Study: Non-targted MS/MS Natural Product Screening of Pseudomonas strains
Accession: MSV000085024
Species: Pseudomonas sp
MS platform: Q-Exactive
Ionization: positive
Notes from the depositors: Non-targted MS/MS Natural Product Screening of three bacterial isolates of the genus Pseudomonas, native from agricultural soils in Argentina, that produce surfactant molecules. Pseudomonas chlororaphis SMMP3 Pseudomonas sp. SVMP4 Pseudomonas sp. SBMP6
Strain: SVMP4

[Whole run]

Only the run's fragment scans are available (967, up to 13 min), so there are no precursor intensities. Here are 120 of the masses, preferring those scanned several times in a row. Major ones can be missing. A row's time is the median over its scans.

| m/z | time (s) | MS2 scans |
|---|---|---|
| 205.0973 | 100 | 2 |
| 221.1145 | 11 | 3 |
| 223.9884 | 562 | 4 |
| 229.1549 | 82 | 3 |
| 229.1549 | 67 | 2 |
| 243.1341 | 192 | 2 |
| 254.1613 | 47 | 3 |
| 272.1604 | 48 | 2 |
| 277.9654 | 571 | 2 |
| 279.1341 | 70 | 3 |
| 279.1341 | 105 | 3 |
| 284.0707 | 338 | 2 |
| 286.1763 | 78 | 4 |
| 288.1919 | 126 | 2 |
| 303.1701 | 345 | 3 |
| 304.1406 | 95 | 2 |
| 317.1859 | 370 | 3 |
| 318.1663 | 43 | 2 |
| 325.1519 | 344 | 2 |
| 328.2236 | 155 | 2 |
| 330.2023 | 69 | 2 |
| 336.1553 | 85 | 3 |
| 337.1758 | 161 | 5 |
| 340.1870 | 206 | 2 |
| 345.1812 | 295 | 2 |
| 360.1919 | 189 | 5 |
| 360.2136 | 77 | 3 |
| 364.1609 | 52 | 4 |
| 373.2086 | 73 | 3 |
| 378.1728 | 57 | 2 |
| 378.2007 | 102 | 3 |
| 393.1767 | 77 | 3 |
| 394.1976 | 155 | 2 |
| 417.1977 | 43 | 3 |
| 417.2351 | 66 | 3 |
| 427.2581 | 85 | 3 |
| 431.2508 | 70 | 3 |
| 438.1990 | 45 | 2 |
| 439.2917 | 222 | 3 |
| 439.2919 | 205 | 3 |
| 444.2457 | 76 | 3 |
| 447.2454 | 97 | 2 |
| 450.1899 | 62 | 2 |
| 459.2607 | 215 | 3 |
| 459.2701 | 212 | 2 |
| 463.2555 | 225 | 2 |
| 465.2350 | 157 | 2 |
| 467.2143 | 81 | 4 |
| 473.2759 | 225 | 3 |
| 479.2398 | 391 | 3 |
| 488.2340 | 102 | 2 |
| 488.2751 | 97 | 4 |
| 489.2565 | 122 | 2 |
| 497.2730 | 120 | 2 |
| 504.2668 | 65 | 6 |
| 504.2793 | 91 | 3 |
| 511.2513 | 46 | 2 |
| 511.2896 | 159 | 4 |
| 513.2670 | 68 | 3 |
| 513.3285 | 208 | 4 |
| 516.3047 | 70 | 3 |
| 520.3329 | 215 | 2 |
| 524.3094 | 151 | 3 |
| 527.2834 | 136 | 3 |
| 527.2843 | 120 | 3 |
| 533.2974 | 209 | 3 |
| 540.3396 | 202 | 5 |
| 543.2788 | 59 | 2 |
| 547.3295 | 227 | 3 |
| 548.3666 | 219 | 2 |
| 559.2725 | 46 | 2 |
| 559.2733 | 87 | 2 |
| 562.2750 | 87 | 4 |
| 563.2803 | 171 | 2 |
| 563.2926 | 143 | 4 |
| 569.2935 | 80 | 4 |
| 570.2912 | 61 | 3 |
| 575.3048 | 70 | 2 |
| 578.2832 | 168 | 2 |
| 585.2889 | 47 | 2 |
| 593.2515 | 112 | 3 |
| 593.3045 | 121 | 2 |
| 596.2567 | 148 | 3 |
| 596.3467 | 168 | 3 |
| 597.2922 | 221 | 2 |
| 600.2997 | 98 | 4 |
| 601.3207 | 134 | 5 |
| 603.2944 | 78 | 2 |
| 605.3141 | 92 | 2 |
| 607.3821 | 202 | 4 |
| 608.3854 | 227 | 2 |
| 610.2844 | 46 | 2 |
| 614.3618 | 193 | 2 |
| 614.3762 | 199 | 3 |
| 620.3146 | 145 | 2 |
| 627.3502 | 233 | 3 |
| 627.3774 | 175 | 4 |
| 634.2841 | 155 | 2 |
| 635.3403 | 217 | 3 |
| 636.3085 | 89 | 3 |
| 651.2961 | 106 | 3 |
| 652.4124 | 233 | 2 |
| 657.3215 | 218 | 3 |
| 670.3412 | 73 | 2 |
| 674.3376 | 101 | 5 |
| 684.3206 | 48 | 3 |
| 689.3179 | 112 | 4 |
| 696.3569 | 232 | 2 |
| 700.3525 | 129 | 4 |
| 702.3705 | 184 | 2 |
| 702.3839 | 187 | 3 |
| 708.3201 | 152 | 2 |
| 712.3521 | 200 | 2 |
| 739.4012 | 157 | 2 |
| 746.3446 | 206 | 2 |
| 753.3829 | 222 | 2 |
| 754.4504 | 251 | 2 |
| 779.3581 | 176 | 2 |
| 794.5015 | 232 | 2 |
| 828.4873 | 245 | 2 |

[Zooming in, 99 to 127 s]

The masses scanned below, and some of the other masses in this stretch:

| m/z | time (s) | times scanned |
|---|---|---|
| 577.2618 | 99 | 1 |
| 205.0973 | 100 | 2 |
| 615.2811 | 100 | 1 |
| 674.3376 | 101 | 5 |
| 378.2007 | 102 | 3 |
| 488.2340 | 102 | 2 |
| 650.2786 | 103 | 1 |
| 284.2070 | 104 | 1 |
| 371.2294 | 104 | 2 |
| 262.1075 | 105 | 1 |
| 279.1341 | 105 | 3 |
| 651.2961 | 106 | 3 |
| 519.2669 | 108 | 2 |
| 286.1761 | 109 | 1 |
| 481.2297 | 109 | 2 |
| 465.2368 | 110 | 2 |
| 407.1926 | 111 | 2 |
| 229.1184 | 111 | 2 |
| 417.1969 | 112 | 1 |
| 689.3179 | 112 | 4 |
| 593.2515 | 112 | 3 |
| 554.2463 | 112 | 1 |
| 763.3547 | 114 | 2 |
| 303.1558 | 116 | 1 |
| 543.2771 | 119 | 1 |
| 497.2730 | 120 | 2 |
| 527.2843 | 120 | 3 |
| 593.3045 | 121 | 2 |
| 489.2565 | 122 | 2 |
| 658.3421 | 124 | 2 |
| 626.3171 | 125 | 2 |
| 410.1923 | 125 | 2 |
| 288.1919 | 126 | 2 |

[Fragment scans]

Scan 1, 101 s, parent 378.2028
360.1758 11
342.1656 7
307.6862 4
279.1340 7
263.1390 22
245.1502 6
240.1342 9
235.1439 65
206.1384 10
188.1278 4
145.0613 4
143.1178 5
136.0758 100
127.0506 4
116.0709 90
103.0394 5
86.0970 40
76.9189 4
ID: [M+H]+ of C19H27N3O5; a weak lead is Val-Tyr-Pro, CC(C)C(N)C(=O)NC(Cc1ccc(O)cc1)C(=O)N1CCCC1C(=O)O or something close to it. Confidence 0.52. Likely class: Carboxylic acids and derivatives.
Fragment ions:
279.1340 C14H19N2O4+ (loss of C5H9NO)
263.1390 C14H19N2O3+
245.1502 C11H21N2O4+
240.1342 C11H18N3O3+
235.1439 C13H19N2O2+
206.1384 C9H20NO4+
143.1178 C7H15N2O+
136.0758 C8H10NO+
127.0506 C5H7N2O2+
116.0709 C5H10NO2+
103.0394 C4H7O3+
86.0970 C5H12N+
Chance of each structure for C19H27N3O5 [M+H]+:
Val-Tyr-Pro, CC(C)C(N)C(=O)NC(Cc1ccc(O)cc1)C(=O)N1CCCC1C(=O)O (0.34)
Tyr-Val-Pro, CC(C)C(NC(=O)C(N)Cc1ccc(O)cc1)C(=O)N1CCCC1C(=O)O (0.09)
other (0.57)

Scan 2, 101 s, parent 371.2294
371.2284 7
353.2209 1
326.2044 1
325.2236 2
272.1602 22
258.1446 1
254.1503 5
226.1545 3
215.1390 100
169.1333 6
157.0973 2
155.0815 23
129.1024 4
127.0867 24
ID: Ion C17H31N4O5+, likely [M+H]+ of C17H30N4O5; structure open. Confidence 1.00. Likely class: Polypeptides.
Fragment ions:
371.2284 precursor
272.1602 C12H22N3O4+ (loss of C5H9NO)
254.1503 C12H20N3O3+
215.1390 C10H19N2O3+
169.1333 C9H17N2O+
155.0815 C7H11N2O2+
127.0867 C6H11N2O+
Chance of each structure for C17H30N4O5 [M+H]+:
CC(C)C(N)C(=O)NCC(=O)N1CCCC1C(=O)NC(C(=O)O)C(C)C (in silico) (0.22)
other (0.78)

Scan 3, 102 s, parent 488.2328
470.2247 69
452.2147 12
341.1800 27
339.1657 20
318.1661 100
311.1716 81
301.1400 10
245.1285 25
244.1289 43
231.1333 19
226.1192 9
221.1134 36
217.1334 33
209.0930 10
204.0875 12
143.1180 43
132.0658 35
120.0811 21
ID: By mass alone: 143.1180 C7H15N2O+, 132.0658 C5H10NO3+, 120.0811 C8H10N+.

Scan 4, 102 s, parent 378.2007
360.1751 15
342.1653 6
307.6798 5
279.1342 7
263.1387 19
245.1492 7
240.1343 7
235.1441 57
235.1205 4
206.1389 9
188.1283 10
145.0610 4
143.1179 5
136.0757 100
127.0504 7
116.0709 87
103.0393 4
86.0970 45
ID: [M+H]+ of C19H27N3O5; a weak lead is Val-Tyr-Pro, CC(C)C(N)C(=O)NC(Cc1ccc(O)cc1)C(=O)N1CCCC1C(=O)O or something close to it. Confidence 0.51. Likely class: Carboxylic acids and derivatives.
Fragment ions:
279.1342 C14H19N2O4+ (loss of C5H9NO)
263.1387 C14H19N2O3+
245.1492 C11H21N2O4+
240.1343 C11H18N3O3+
235.1441 C13H19N2O2+
206.1389 C9H20NO4+
188.1283 C9H18NO3+
143.1179 C7H15N2O+
136.0757 C8H10NO+
127.0504 C5H7N2O2+
116.0709 C5H10NO2+
86.0970 C5H12N+
Chance of each structure for C19H27N3O5 [M+H]+:
Val-Tyr-Pro, CC(C)C(N)C(=O)NC(Cc1ccc(O)cc1)C(=O)N1CCCC1C(=O)O (0.34)
Tyr-Val-Pro, CC(C)C(NC(=O)C(N)Cc1ccc(O)cc1)C(=O)N1CCCC1C(=O)O (0.09)
other (0.57)

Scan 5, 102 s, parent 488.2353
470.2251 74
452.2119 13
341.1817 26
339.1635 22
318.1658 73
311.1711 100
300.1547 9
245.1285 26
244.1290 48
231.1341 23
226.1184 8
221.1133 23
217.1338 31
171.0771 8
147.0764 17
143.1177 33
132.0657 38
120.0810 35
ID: Ranked ion formulas (unconfirmed): C20H34N5O9+, score 0.51. If right, neutral C20H33N5O9, [M+H]+. Under C20H34N5O9+: fragment formulas: 470.2251 C20H32N5O8+, 318.1658 C13H24N3O6+, 245.1285 C14H17N2O2+, 244.1290 C10H18N3O4+, 231.1341 C10H19N2O4+, 226.1184 C10H16N3O3+, 221.1133 C8H17N2O5+, 217.1338 C13H17N2O+, 171.0771 C7H11N2O3+, 147.0764 C5H11N2O3+, 143.1177 C7H15N2O+, 132.0657 C5H10NO3+, 120.0810 C8H10N+. Neutral losses: H2O to 470.2251.

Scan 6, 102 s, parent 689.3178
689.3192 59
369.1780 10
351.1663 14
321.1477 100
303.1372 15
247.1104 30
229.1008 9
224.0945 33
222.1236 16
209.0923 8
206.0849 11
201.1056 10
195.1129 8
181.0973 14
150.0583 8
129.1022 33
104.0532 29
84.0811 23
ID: Ranked ion formulas (unconfirmed): C38H49N4O4S2+, score 0.12. By mass alone: 129.1022 C6H13N2O+, 84.0811 C5H10N+.

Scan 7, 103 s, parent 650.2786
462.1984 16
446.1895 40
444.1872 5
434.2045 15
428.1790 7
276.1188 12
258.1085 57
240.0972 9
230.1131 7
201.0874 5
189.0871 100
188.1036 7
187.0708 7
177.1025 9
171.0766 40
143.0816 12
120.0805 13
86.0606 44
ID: Ion C28H40N7O11+, likely [M+H]+ of C28H39N7O11; structure open. Confidence 0.96. Likely class: Carboxylic acids and derivatives.
Fragment ions:
446.1895 C17H28N5O9+
434.2045 C20H28N5O6+
428.1790 C17H26N5O8+
276.1188 C10H18N3O6+
258.1085 C10H16N3O5+
230.1131 C9H16N3O4+
201.0874 C8H13N2O4+
189.0871 C7H13N2O4+
188.1036 C7H14N3O3+
187.0708 C7H11N2O4+
177.1025 C10H13N2O+
171.0766 C7H11N2O3+
143.0816 C6H11N2O2+
120.0805 C8H10N+
86.0606 C4H8NO+

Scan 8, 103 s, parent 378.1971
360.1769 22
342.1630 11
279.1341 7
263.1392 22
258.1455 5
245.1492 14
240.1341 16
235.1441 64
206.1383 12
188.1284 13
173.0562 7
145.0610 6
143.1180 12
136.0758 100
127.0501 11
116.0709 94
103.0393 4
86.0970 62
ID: By mass alone: 173.0562 C6H9N2O4+, 145.0610 C5H9N2O3+, 143.1180 C7H15N2O+, 136.0758 C8H10NO+, 127.0501 C5H7N2O2+, 116.0709 C5H10NO2+, 86.0970 C5H12N+.

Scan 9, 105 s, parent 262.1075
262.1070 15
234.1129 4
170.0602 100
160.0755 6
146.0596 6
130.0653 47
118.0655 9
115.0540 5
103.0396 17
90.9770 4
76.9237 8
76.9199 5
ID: Composition C14H16NO4+; not identified further. Confidence 0.99. Likely class: Indoles and derivatives.
Fragment ions:
262.1070 precursor
234.1129 C13H16NO3+ (loss of CO)
170.0602 C11H8NO+ (loss of C3H8O3)
160.0755 C10H10NO+
146.0596 C9H8NO+
130.0653 C9H8N+
118.0655 C8H8N+
115.0540 C9H7+
103.0396 C4H7O3+

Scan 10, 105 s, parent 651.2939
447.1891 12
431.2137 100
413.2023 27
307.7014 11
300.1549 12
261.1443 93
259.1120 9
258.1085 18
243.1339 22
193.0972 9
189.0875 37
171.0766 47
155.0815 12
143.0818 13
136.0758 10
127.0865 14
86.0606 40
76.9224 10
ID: By mass alone: 171.0766 C7H11N2O3+, 155.0815 C7H11N2O2+, 143.0818 C6H11N2O2+, 136.0758 C8H10NO+, 127.0865 C6H11N2O+, 86.0606 C4H8NO+.

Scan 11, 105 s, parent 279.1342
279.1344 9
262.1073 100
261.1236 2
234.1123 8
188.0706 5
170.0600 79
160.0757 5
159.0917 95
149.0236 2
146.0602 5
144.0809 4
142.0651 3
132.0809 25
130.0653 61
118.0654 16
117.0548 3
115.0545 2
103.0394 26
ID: Ion C14H19N2O4+, likely [M+H]+ of C14H18N2O4; structure open. Confidence 1.00. Likely class: Carboxylic acids and derivatives.
Fragment ions:
279.1344 precursor
262.1073 C14H16NO4+ (loss of NH3)
234.1123 C13H16NO3+ (loss of CH3NO)
188.0706 C11H10NO2+ (loss of C3H9NO2)
170.0600 C11H8NO+
160.0757 C10H10NO+
159.0917 C10H11N2+
146.0602 C9H8NO+
132.0809 C9H10N+
130.0653 C9H8N+
118.0654 C8H8N+
103.0394 C4H7O3+
Chance of each structure for C14H18N2O4 [M+H]+:
NC(Cc1c[nH]c2ccccc12)C(=O)OCC(O)CO (in silico) (0.15)
other (0.85)

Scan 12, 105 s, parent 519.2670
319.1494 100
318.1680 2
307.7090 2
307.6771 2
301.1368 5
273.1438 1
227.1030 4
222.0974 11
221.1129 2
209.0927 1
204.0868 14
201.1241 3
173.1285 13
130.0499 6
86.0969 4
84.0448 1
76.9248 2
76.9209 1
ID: By mass alone: 173.1285 C8H17N2O2+, 130.0499 C5H8NO3+.

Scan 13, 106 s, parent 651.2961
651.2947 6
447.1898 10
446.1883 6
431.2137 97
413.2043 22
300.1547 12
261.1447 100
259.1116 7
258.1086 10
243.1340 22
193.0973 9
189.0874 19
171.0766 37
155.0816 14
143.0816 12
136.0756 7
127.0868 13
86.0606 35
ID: Ranked ion formulas (unconfirmed): C27H44N6NaO11+, score 0.13. By mass alone: 171.0766 C7H11N2O3+, 155.0816 C7H11N2O2+, 143.0816 C6H11N2O2+, 136.0756 C8H10NO+, 127.0868 C6H11N2O+, 86.0606 C4H8NO+.

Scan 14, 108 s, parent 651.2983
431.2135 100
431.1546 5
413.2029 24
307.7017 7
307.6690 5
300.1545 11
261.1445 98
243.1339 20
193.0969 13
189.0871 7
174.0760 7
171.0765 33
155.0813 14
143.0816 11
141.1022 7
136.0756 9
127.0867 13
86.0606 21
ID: By mass alone: 171.0765 C7H11N2O3+, 155.0813 C7H11N2O2+, 143.0816 C6H11N2O2+, 141.1022 C7H13N2O+, 136.0756 C8H10NO+, 127.0867 C6H11N2O+, 86.0606 C4H8NO+.

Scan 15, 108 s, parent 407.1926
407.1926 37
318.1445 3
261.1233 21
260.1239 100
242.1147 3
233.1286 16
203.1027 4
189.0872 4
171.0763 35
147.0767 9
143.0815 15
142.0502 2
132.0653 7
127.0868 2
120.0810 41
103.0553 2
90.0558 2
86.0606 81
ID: Ion C19H27N4O6+, likely [M+H]+ of C19H26N4O6; structure open. Confidence 1.00. Likely class: Carboxylic acids and derivatives.
Fragment ions:
407.1926 precursor
261.1233 C14H17N2O3+
260.1239 C10H18N3O5+
233.1286 C13H17N2O2+
189.0872 C7H13N2O4+
171.0763 C7H11N2O3+
147.0767 C5H11N2O3+
143.0815 C6H11N2O2+
132.0653 C5H10NO3+
120.0810 C8H10N+
86.0606 C4H8NO+
Chance of each structure for C19H26N4O6 [M+H]+:
CC(NC(=O)CNC(=O)C1CC(O)CN1C(=O)C(N)Cc1ccccc1)C(=O)O (in silico) (0.20)
other (0.80)

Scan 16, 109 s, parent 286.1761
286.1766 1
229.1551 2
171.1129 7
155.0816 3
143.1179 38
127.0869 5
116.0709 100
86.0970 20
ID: Ion C13H24N3O4+, likely [M+H]+ of C13H23N3O4; structure open. Confidence 0.98. Likely class: Carboxylic acids and derivatives.
Fragment ions:
286.1766 precursor
171.1129 C8H15N2O2+
143.1179 C7H15N2O+
127.0869 C6H11N2O+
116.0709 C5H10NO2+
86.0970 C5H12N+
Chance of each structure for C13H23N3O4 [M+H]+:
Gly-Leu-Pro, CC(C)CC(NC(=O)CN)C(=O)N1CCCC1C(=O)O (0.14)
Ala-Val-Pro, CC(N)C(=O)NC(C(=O)N1CCCC1C(=O)O)C(C)C (0.09)
Gly-Ile-Pro, CCC(C)C(NC(=O)CN)C(=O)N1CCCC1C(=O)O (0.06)
CC(C)CC(N)C(=O)NCC(=O)N1CCCC1C(=O)O (0.06)
Val-Ala-Pro, CC(NC(=O)C(N)C(C)C)C(=O)N1CCCC1C(=O)O (0.03)
other (0.62)

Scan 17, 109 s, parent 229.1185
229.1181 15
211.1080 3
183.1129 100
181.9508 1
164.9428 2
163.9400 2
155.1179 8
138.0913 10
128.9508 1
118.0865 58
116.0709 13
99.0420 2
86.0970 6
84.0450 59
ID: Tentative: Pyroglutamylvaline (C10H16N2O4, [M+H]+), O=C(NC(C(=O)O)C(C)C)C1CCC(=O)N1, or a close isomer. Compound class: Organic acids and derivatives > Carboxylic acids and derivatives.
Fragment ions:
229.1181 precursor
211.1080 C10H15N2O3+ (loss of H2O)
183.1129 C9H15N2O2+ (loss of CH2O2)
155.1179 C8H15N2O+ (loss of C2H2O3)
138.0913 C8H12NO+ (loss of C2H5NO3)
118.0865 C5H12NO2+
116.0709 C5H10NO2+
86.0970 C5H12N+
84.0450 C4H6NO+

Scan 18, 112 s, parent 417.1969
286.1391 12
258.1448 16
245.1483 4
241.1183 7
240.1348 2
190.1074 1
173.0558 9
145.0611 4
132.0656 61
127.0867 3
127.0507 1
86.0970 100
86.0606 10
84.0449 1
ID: Ion C17H29N4O8+, likely [M+H]+ of C17H28N4O8; structure open. Confidence 1.00. Likely class: Carboxylic acids and derivatives.
Fragment ions:
286.1391 C12H20N3O5+
258.1448 C11H20N3O4+
241.1183 C11H17N2O4+
173.0558 C6H9N2O4+
145.0611 C5H9N2O3+
132.0656 C5H10NO3+
86.0970 C5H12N+
86.0606 C4H8NO+
Chance of each structure for C17H28N4O8 [M+H]+:
CCC(C)C(NC(=O)C(CC(=O)O)NC(=O)CN)C(=O)N1CC(O)CC1C(=O)O (in silico) (0.07)
CC(C)CC(NC(=O)CNC(=O)C(N)CC(=O)O)C(=O)N1CC(O)CC1C(=O)O (in silico) (0.07)
CCC(C)C(NC(=O)CNC(=O)C(N)CC(=O)O)C(=O)N1CC(O)CC1C(=O)O (in silico) (0.04)
other (0.82)

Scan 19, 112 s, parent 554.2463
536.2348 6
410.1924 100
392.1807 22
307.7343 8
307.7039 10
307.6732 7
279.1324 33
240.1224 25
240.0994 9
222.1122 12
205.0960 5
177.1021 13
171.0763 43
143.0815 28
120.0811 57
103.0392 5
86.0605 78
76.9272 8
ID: By mass alone: 171.0763 C7H11N2O3+, 143.0815 C6H11N2O2+, 120.0811 C8H10N+, 103.0392 C4H7O3+, 86.0605 C4H8NO+.

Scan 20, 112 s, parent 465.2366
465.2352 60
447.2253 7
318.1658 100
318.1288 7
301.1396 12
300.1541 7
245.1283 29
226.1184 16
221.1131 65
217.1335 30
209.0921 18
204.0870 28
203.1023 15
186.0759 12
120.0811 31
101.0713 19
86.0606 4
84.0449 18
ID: By mass alone: 120.0811 C8H10N+, 101.0713 C4H9N2O+, 84.0449 C4H6NO+.

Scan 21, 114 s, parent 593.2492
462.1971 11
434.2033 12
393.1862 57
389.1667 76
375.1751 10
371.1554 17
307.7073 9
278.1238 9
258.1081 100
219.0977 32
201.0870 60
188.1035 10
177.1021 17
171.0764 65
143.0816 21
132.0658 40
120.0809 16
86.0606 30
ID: By mass alone: 171.0764 C7H11N2O3+, 143.0816 C6H11N2O2+, 132.0658 C5H10NO3+, 120.0809 C8H10N+, 86.0606 C4H8NO+.

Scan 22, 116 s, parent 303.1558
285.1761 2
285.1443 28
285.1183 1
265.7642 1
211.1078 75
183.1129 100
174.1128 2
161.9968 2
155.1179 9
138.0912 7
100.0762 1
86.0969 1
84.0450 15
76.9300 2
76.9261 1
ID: Ranked ion formulas (unconfirmed): C13H23N2O6+, score 0.82. If right, neutral C13H22N2O6, [M+H]+. Under C13H23N2O6+: assigned ions: 285.1443 C13H21N2O5+, 211.1078 C10H15N2O3+, 183.1129 C9H15N2O2+, 155.1179 C8H15N2O+, 138.0912 C8H12NO+, 84.0450 C4H6NO+. Neutral losses: H2O to 285.1443.

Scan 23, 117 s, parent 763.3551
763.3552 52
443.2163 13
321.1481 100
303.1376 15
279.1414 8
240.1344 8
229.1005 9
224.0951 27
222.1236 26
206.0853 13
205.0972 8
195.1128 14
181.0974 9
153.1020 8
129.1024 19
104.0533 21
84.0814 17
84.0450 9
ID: By mass alone: 153.1020 C8H13N2O+, 129.1024 C6H13N2O+, 84.0814 C5H10N+.

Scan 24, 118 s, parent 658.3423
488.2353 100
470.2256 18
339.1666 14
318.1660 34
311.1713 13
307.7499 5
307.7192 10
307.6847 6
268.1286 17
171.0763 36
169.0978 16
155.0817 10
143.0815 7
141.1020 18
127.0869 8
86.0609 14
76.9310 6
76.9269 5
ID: By mass alone: 171.0763 C7H11N2O3+, 169.0978 C8H13N2O2+, 155.0817 C7H11N2O2+, 143.0815 C6H11N2O2+, 141.1020 C7H13N2O+, 127.0869 C6H11N2O+.

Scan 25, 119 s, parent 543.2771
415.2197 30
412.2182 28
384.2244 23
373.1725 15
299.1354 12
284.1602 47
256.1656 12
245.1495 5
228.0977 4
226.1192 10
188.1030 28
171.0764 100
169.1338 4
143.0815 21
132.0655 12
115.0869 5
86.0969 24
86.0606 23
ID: Ion C23H39N6O9+, likely [M+H]+ of C23H38N6O9; structure open. Confidence 0.92.
Fragment ions:
415.2197 C18H31N4O7+
373.1725 C15H25N4O7+
299.1354 C12H19N4O5+
284.1602 C13H22N3O4+
256.1656 C12H22N3O3+
245.1495 C11H21N2O4+
226.1192 C10H16N3O3+
188.1030 C7H14N3O3+
171.0764 C7H11N2O3+
169.1338 C9H17N2O+
143.0815 C6H11N2O2+
132.0655 C5H10NO3+
115.0869 C5H11N2O+
86.0969 C5H12N+
86.0606 C4H8NO+

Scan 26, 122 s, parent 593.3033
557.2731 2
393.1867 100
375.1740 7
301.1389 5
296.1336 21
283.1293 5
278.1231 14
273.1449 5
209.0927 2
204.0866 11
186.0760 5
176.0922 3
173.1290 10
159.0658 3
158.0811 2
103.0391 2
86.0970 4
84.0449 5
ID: Ranked ion formulas (unconfirmed): C25H45N4O12+, score 0.16. By mass alone: 173.1290 C8H17N2O2+.

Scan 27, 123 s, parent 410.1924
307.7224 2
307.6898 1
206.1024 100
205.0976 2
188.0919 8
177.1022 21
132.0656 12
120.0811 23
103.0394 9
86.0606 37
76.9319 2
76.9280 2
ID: Ion C19H28N3O7+, likely [M+H]+ of C19H27N3O7; structure open. Confidence 0.96. Likely class: Carboxylic acids and derivatives.
Fragment ions:
206.1024 C8H16NO5+
188.0919 C8H14NO4+
177.1022 C10H13N2O+
132.0656 C5H10NO3+
120.0811 C8H10N+
103.0394 C4H7O3+
86.0606 C4H8NO+
Chance of each structure for C19H27N3O7 [M+H]+:
NCC(=O)NC(Cc1ccccc1)C(=O)N1CC(O)CC1C(=O)OCC(O)CO (in silico) (0.13)
other (0.87)

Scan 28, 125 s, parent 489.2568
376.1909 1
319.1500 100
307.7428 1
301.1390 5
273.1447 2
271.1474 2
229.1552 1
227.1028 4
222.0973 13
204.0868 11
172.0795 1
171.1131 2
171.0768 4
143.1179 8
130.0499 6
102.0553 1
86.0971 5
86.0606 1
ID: Ranked ion formulas (unconfirmed): C24H38N2NaO7+, score 0.09. By mass alone: 143.1179 C7H15N2O+, 130.0499 C5H8NO3+.

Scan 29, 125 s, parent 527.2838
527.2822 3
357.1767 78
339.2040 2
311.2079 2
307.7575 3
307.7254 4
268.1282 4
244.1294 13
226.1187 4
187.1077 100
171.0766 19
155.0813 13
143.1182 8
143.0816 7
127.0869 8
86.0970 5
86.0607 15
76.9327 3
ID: Ion C23H39N6O8+, likely [M+H]+ of C23H38N6O8; structure open. Confidence 0.98.
Fragment ions:
527.2822 precursor
357.1767 C15H25N4O6+
244.1294 C10H18N3O4+
226.1187 C10H16N3O3+
187.1077 C8H15N2O3+
171.0766 C7H11N2O3+
155.0813 C7H11N2O2+
143.1182 C7H15N2O+
143.0816 C6H11N2O2+
127.0869 C6H11N2O+
86.0970 C5H12N+
86.0607 C4H8NO+
Chance of each structure for C23H38N6O8 [M+H]+:
CC(C)CC(NC(=O)CN)C(=O)N1CC(O)CC1C(=O)NCC(=O)N1CCCC1C(=O)NC(C)C(=O)O (in silico) (0.08)
CCC(C)C(NC(=O)CN)C(=O)N1CC(O)CC1C(=O)NCC(=O)N1CCCC1C(=O)NC(C)C(=O)O (in silico) (0.04)
other (0.88)

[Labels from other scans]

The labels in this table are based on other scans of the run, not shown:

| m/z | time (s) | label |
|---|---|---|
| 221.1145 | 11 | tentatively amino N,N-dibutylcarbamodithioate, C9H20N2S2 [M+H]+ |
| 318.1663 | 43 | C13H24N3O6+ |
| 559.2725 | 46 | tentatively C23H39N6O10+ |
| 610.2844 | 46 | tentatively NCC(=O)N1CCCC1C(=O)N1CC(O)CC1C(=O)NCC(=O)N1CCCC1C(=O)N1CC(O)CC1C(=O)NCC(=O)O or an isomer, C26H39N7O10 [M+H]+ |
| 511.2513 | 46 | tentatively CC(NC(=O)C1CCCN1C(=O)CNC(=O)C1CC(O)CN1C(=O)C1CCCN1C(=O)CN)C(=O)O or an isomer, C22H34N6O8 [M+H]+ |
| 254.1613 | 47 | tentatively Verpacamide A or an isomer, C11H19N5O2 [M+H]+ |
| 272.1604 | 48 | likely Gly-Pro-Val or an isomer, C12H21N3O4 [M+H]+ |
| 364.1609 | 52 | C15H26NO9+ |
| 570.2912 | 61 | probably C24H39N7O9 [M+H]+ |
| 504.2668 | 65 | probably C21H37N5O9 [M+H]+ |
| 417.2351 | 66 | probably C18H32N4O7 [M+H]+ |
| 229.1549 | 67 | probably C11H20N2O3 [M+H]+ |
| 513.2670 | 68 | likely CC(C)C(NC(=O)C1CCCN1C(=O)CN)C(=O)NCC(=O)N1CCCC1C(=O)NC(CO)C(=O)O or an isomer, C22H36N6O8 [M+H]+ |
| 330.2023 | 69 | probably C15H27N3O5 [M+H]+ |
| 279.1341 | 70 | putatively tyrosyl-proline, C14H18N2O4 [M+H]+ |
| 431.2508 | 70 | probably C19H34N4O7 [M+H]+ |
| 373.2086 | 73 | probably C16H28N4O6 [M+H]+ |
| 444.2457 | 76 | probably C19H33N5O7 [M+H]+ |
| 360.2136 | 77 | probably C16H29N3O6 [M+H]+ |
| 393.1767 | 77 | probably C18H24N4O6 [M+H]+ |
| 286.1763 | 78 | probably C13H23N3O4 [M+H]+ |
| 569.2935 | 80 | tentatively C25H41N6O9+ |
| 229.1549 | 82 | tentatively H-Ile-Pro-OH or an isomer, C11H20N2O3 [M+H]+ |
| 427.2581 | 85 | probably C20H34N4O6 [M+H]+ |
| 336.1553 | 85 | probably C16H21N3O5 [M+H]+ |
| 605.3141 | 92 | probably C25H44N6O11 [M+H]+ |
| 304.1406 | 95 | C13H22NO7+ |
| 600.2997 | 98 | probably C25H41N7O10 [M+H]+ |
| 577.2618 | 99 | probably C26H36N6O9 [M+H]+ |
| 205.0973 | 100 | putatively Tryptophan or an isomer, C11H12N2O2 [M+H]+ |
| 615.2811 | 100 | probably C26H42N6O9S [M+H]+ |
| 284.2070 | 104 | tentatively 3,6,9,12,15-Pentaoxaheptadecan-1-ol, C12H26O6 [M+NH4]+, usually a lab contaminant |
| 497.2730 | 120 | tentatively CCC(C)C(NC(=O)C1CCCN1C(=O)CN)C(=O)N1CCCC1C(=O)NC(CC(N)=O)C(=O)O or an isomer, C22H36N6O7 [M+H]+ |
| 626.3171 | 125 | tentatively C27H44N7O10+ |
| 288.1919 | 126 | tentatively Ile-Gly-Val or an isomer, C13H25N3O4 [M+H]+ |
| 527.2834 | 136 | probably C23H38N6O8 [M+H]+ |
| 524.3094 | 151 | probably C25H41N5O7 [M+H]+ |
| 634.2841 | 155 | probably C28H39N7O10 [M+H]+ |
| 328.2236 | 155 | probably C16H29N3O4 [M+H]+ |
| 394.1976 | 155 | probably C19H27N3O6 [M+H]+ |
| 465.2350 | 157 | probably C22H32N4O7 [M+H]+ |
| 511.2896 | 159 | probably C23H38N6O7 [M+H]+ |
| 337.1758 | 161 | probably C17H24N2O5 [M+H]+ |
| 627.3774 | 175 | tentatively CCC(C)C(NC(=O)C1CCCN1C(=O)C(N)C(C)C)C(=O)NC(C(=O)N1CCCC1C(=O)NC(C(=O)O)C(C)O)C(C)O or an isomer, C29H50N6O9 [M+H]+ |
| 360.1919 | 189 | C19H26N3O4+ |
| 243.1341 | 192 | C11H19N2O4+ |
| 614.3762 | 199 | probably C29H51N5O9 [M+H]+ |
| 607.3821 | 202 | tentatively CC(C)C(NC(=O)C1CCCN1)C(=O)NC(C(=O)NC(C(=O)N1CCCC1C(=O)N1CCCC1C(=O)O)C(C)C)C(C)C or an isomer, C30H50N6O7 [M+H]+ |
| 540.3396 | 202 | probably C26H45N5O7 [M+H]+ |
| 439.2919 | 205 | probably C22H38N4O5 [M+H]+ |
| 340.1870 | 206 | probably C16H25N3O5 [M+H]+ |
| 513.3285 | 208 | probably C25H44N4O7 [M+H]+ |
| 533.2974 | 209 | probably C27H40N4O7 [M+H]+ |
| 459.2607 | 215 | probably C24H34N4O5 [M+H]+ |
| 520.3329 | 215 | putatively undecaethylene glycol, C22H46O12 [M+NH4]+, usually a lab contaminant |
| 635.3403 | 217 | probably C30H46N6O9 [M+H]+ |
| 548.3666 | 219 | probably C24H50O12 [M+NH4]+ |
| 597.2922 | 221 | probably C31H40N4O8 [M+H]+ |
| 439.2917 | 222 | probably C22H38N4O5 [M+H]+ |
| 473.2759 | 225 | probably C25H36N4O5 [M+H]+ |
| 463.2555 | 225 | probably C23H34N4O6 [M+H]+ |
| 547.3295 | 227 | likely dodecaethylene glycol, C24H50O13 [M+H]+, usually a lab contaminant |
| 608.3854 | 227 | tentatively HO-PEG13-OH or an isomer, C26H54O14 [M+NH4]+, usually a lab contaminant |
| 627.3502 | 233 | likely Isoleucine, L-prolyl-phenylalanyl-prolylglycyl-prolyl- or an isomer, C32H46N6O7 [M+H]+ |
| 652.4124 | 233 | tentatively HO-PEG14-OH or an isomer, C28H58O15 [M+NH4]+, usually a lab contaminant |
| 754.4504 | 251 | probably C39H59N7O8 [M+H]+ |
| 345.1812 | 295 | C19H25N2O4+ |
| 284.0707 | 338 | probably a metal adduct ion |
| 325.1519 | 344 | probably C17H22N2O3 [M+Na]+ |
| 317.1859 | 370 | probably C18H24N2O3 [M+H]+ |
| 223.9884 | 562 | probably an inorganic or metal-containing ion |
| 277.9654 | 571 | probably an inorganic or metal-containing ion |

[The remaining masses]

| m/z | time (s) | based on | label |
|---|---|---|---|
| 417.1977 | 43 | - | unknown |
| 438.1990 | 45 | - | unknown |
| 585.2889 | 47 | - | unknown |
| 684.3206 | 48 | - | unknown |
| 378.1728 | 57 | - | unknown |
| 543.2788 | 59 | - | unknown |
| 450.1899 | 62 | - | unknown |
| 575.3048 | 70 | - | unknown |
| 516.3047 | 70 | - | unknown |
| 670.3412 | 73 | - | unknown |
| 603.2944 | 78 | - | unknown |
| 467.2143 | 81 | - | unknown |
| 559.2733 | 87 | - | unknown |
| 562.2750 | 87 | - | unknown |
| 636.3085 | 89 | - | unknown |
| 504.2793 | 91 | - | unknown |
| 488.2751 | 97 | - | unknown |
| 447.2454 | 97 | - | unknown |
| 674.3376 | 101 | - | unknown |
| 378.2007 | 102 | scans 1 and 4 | tentatively Val-Tyr-Pro or an isomer, C19H27N3O5 [M+H]+ |
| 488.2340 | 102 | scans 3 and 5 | unknown |
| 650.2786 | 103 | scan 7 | probably C28H39N7O11 [M+H]+ |
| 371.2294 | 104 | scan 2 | probably C17H30N4O5 [M+H]+ |
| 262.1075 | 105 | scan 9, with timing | probably [M+H-NH3]+ of the molecule that gives 279.1341 (C14H18N2O4) |
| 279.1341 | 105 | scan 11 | probably C14H18N2O4 [M+H]+ |
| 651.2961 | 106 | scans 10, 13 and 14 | unknown |
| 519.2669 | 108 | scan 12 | unknown |
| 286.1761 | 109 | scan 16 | probably C13H23N3O4 [M+H]+ |
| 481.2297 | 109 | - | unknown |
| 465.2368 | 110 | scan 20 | unknown |
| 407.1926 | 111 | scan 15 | probably C19H26N4O6 [M+H]+ |
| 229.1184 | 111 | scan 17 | tentatively Pyroglutamylvaline or an isomer, C10H16N2O4 [M+H]+ |
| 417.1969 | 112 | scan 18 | probably C17H28N4O8 [M+H]+ |
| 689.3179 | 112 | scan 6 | unknown |
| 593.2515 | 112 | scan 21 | unknown |
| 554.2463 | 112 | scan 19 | unknown |
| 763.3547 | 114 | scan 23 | unknown |
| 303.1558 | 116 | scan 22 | unknown |
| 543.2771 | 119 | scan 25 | probably C23H38N6O9 [M+H]+ |
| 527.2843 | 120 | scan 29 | probably C23H38N6O8 [M+H]+ |
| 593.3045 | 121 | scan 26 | unknown |
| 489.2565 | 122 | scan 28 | unknown |
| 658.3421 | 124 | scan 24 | unknown |
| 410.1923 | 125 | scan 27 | probably C19H27N3O7 [M+H]+ |
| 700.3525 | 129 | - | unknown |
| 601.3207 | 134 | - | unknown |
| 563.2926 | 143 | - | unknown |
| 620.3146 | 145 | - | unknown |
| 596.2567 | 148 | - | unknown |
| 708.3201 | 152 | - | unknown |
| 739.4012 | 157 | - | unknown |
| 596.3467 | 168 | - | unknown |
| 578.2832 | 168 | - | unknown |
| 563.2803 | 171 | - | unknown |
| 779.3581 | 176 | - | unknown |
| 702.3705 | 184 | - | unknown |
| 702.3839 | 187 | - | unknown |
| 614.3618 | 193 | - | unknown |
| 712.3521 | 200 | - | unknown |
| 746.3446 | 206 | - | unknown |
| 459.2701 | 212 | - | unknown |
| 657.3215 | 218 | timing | probably [M+Na]+ of the molecule that gives 635.3403 (C30H46N6O9) |
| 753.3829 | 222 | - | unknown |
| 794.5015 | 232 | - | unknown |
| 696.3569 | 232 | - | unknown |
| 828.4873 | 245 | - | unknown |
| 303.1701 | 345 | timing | probably [M+H]+ of the molecule that gives 325.1519 (C17H22N2O3) |
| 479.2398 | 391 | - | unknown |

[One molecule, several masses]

- At 105 s, 2 masses probably come from one molecule, C14H18N2O4: 279.1341 [M+H]+ and 262.1075 [M+H-NH3]+.
- At 217 s, 2 masses probably come from one molecule, C30H46N6O9: 635.3403 [M+H]+ and 657.3215 [M+Na]+.
- At 344 s, 2 masses probably come from one molecule, C17H22N2O3: 325.1519 [M+Na]+ and 303.1701 [M+H]+.